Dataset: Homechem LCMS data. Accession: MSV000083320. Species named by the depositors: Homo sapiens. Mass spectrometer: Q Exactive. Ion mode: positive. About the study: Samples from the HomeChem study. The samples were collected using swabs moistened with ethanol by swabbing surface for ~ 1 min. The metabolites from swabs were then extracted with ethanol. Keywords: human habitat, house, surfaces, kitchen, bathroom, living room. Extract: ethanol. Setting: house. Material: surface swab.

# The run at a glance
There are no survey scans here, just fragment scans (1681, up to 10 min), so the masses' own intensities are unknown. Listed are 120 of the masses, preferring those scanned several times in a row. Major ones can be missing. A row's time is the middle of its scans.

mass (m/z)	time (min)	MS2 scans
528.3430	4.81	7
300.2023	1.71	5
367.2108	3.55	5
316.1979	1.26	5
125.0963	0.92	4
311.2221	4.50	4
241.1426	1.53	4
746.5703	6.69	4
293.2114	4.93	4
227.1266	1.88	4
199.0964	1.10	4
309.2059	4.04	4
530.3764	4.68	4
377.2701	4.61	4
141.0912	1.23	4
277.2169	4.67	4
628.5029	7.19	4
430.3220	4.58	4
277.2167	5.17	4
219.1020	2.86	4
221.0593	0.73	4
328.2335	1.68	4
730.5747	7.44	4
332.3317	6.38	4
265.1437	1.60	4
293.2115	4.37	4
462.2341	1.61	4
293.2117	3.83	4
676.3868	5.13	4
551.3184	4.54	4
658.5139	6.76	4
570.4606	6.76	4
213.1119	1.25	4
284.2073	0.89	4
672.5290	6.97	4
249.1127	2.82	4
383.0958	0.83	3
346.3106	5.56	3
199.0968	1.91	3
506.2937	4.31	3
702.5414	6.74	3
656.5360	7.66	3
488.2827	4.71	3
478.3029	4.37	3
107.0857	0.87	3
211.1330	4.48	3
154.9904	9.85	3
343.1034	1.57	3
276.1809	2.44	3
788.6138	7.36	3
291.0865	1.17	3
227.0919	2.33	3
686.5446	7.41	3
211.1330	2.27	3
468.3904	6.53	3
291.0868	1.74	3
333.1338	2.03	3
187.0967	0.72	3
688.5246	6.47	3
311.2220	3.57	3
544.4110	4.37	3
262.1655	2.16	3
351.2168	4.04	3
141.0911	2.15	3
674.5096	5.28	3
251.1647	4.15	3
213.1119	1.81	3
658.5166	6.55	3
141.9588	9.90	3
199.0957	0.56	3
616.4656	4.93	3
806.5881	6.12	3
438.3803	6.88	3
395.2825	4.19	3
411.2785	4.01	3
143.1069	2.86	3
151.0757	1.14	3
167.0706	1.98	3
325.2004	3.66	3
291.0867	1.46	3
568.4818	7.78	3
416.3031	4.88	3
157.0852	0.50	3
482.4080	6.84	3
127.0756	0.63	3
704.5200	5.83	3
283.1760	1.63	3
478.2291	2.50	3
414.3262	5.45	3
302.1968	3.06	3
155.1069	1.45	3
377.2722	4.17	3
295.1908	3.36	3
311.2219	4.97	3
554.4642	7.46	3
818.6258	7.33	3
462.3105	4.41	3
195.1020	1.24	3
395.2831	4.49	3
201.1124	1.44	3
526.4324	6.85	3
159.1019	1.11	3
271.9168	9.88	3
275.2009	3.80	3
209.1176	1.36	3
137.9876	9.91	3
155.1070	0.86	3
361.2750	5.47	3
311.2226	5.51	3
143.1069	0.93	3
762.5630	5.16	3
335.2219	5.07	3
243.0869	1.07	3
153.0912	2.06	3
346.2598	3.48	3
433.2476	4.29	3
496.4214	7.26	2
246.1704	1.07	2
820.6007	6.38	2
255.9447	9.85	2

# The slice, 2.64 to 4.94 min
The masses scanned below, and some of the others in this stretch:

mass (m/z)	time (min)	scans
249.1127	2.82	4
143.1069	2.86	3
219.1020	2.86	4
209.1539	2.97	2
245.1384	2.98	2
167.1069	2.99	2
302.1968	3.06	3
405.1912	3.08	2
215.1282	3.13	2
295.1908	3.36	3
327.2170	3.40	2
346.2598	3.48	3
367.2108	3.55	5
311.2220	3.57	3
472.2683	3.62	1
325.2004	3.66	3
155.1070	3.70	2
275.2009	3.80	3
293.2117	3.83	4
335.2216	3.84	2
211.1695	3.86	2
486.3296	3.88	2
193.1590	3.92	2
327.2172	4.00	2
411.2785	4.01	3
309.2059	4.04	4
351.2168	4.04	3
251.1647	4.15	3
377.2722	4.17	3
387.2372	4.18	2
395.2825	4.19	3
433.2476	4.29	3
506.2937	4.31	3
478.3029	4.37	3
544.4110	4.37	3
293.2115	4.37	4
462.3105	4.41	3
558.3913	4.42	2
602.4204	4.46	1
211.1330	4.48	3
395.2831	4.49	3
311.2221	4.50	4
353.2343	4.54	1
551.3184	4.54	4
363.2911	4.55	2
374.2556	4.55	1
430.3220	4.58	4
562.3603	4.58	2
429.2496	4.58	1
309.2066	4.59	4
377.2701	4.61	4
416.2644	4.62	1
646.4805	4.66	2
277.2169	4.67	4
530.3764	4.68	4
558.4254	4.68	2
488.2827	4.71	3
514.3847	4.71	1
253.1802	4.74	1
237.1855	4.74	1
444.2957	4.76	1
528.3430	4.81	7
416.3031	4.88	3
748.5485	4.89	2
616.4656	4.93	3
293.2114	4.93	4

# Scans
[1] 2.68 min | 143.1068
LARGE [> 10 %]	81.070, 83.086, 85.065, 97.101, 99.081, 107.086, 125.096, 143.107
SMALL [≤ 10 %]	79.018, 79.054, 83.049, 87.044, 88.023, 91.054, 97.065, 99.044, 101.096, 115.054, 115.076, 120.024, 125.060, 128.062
The ion is C8H15O2+.

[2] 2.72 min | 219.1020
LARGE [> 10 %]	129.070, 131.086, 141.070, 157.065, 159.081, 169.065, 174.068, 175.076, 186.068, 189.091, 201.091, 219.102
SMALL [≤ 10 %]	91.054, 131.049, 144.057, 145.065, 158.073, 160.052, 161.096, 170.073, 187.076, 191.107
The ion is C13H15O3+.

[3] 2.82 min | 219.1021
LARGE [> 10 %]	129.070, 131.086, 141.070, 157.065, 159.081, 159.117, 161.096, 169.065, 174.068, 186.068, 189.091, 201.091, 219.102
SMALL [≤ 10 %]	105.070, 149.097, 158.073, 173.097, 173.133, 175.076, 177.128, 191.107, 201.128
The ion is C13H15O3+.

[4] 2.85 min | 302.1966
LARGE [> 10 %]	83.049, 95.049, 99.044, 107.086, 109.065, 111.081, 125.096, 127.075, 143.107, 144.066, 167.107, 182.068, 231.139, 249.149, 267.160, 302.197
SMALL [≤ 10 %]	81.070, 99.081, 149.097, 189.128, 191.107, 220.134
The ion is C15H28NO5+.

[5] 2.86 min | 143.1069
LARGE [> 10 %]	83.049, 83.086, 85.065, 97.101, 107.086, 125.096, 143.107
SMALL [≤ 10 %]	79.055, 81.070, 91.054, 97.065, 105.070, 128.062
The ion is C8H15O2+.

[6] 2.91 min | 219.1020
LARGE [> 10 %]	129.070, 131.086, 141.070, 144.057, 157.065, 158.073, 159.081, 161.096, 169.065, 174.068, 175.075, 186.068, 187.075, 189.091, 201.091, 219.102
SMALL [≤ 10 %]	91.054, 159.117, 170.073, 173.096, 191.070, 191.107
The ion is C13H15O3+.

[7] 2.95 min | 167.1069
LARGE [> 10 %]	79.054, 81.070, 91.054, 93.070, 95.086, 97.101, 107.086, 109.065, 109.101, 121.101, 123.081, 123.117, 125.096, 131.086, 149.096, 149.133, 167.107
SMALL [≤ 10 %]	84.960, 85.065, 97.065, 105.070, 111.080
The ion is C10H15O2+.

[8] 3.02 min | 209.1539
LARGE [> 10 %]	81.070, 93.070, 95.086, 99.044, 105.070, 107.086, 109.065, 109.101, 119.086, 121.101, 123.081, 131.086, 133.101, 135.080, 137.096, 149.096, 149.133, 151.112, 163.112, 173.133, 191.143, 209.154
The ion is C13H21O2+.

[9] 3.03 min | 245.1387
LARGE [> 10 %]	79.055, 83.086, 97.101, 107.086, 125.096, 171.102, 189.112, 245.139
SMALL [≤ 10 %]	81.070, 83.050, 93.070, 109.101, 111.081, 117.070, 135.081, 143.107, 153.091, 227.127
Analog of Diethyl 2-methyl-3-oxosuccinate (CCOC(=O)C(=O)C(C)C(=O)OCC); mass difference +42.0470, +C3H6. That gives C12H20O5 ([M+H]+). Treat the relationship as a lead only.

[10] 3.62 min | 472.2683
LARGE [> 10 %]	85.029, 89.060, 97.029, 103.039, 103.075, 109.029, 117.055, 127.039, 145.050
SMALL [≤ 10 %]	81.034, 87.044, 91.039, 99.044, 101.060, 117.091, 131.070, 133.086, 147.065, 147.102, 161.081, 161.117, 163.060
Tentative formulas, best first: C27H38NO6+, score 0.15. Fragments with one fitting formula: 127.039 C6H7O3+, 117.055 C5H9O3+, 103.039 C4H7O3+, 97.029 C5H5O2+, 85.029 C4H5O2+.

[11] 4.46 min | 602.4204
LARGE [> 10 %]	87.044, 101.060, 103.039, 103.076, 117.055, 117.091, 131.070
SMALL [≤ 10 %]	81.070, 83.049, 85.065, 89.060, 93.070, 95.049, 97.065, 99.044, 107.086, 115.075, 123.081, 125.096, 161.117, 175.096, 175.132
Tentative formulas, best first: C39H56NO4+, score 0.53. Fragments with one fitting formula: 131.070 C6H11O3+, 117.091 C6H13O2+, 117.055 C5H9O3+, 103.076 C5H11O2+, 103.039 C4H7O3+.

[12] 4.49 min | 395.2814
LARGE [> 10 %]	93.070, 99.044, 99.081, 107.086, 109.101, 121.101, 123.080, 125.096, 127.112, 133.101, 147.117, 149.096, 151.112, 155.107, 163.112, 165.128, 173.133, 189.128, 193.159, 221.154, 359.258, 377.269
The ion is C23H39O5+.

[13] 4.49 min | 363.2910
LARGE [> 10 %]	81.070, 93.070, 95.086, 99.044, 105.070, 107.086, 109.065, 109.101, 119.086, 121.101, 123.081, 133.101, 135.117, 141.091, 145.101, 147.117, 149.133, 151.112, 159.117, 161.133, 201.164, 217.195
Best ion formula, uncertain: C23H39O3+.

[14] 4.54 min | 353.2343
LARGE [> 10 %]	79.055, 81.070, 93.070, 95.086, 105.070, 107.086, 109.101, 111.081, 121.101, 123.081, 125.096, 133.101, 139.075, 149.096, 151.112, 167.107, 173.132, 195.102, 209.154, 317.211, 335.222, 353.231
Best ion formula, uncertain: C20H33O5+.

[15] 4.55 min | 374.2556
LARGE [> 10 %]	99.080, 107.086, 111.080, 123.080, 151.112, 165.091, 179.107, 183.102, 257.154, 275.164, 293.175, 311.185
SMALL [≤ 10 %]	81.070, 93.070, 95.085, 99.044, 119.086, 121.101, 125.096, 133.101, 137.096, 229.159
Ion C19H36NO6+, likely [M+NH4]+ of C19H32O6; structure open.

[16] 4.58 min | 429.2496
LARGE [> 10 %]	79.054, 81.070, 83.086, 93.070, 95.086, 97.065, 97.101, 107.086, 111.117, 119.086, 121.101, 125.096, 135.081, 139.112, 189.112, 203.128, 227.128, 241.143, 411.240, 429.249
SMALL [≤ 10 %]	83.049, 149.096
The ion is C22H37O8+.

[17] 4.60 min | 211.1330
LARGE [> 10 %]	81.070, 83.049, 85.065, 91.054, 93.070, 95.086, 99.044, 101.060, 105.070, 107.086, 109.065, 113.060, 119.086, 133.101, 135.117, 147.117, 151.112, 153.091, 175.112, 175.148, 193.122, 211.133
The ion is C12H19O3+.

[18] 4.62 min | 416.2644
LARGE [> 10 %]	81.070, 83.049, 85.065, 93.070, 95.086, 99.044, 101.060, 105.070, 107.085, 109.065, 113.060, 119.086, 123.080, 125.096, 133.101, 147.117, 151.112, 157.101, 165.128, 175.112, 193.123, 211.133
Ion C21H38NO7+, likely [M+NH4]+ of C21H34O7; structure open.

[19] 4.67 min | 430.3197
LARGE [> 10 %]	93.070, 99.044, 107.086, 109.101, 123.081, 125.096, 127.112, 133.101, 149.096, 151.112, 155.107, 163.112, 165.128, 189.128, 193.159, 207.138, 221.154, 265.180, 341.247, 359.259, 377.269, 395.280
Ion C23H44NO6+, likely [M+NH4]+ of C23H40O6; structure open.

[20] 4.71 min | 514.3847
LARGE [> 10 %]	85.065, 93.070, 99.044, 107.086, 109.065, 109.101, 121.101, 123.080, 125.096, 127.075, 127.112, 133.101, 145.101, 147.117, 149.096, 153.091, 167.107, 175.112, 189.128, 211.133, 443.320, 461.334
Tentative formulas, best first: C27H52N3O6+, score 0.09. Fragments with one fitting formula: 125.096 C8H13O+, 107.086 C8H11+, 99.044 C5H7O2+, 93.070 C7H9+, 85.065 C5H9O+.

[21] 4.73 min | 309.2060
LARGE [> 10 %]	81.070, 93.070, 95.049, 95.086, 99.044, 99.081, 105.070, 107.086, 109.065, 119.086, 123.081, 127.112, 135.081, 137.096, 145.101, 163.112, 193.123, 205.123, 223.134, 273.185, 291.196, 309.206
The ion is C18H29O4+.

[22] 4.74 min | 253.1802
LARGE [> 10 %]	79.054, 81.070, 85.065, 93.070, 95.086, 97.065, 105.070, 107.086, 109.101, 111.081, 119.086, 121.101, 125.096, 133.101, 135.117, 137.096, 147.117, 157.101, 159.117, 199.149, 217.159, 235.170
The ion is C15H25O3+.

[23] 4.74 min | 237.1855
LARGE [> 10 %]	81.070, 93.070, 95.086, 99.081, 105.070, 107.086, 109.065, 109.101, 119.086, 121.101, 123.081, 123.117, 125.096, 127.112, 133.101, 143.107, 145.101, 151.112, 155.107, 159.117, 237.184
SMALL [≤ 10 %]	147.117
The ion is C15H25O2+.

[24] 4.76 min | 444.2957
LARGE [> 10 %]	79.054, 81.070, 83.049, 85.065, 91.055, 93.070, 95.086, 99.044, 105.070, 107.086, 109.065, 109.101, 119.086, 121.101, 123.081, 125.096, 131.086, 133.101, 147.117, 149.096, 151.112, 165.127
Ion C23H42NO7+, likely [M+NH4]+ of C23H38O7; structure open.

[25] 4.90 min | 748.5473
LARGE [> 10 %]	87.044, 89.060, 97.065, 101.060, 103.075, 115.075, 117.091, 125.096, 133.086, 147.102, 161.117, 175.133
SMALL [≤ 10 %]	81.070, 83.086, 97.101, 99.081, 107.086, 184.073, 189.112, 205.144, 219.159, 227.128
Tentative formulas, best first: C40H79NO9P+, score 0.39. Fragments with one fitting formula: 147.102 C7H15O3+, 117.091 C6H13O2+, 103.075 C5H11O2+, 101.060 C5H9O2+, 89.060 C4H9O2+.

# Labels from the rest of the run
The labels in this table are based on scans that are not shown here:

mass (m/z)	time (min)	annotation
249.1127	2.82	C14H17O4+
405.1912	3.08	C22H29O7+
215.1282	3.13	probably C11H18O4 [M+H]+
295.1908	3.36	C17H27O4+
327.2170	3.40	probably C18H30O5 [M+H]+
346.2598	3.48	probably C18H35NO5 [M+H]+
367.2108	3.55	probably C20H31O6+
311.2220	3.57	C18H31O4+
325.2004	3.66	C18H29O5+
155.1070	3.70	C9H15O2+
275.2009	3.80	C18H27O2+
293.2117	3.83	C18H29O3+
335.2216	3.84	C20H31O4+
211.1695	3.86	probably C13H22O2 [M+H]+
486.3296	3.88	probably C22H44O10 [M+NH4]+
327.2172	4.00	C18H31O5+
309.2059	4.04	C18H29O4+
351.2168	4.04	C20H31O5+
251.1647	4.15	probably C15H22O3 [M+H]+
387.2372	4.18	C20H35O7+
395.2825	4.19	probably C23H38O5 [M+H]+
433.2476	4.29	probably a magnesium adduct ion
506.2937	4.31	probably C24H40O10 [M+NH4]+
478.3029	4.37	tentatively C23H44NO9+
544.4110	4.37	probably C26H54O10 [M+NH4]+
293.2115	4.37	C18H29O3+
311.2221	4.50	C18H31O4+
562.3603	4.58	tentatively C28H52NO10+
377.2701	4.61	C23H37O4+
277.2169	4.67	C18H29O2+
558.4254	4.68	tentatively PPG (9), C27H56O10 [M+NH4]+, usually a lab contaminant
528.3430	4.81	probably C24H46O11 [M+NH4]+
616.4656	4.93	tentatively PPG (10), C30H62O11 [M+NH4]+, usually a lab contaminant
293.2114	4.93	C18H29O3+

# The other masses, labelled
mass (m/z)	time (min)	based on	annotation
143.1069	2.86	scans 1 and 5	C8H15O2+
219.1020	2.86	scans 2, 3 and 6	C13H15O3+
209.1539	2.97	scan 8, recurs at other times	C13H21O2+ (perhaps background, or a peak's tail)
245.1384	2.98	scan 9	probably C12H20O5 [M+H]+
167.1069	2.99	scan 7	C10H15O2+
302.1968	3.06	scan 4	C15H28NO5+
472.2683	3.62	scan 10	unlabelled
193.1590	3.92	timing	probably [M+H-H2O]+ of the molecule that gives 211.1695 (C13H22O2)
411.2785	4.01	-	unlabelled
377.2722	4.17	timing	probably [M+H-H2O]+ of the molecule that gives 395.2825 (C23H38O5)
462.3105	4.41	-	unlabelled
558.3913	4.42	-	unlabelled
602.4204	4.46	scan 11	unlabelled
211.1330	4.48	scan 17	C12H19O3+
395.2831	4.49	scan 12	C23H39O5+
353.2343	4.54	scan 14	tentatively C20H33O5+
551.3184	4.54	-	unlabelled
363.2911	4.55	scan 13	tentatively C23H39O3+
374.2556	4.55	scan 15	probably C19H32O6 [M+NH4]+
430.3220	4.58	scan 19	probably C23H40O6 [M+NH4]+
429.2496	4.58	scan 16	C22H37O8+
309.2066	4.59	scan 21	C18H29O4+
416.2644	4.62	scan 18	probably C21H34O7 [M+NH4]+
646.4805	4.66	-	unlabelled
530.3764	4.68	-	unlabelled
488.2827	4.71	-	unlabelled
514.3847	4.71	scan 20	unlabelled
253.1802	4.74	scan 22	C15H25O3+
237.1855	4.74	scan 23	C15H25O2+
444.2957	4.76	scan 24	probably C23H38O7 [M+NH4]+
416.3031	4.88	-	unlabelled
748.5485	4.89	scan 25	unlabelled

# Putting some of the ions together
- At 3.86 min, 2 masses probably come from one molecule, C13H22O2: 211.1695 [M+H]+ and 193.1590 [M+H-H2O]+.
- At 4.19 min, 2 masses probably come from one molecule, C23H38O5: 395.2825 [M+H]+ and 377.2722 [M+H-H2O]+.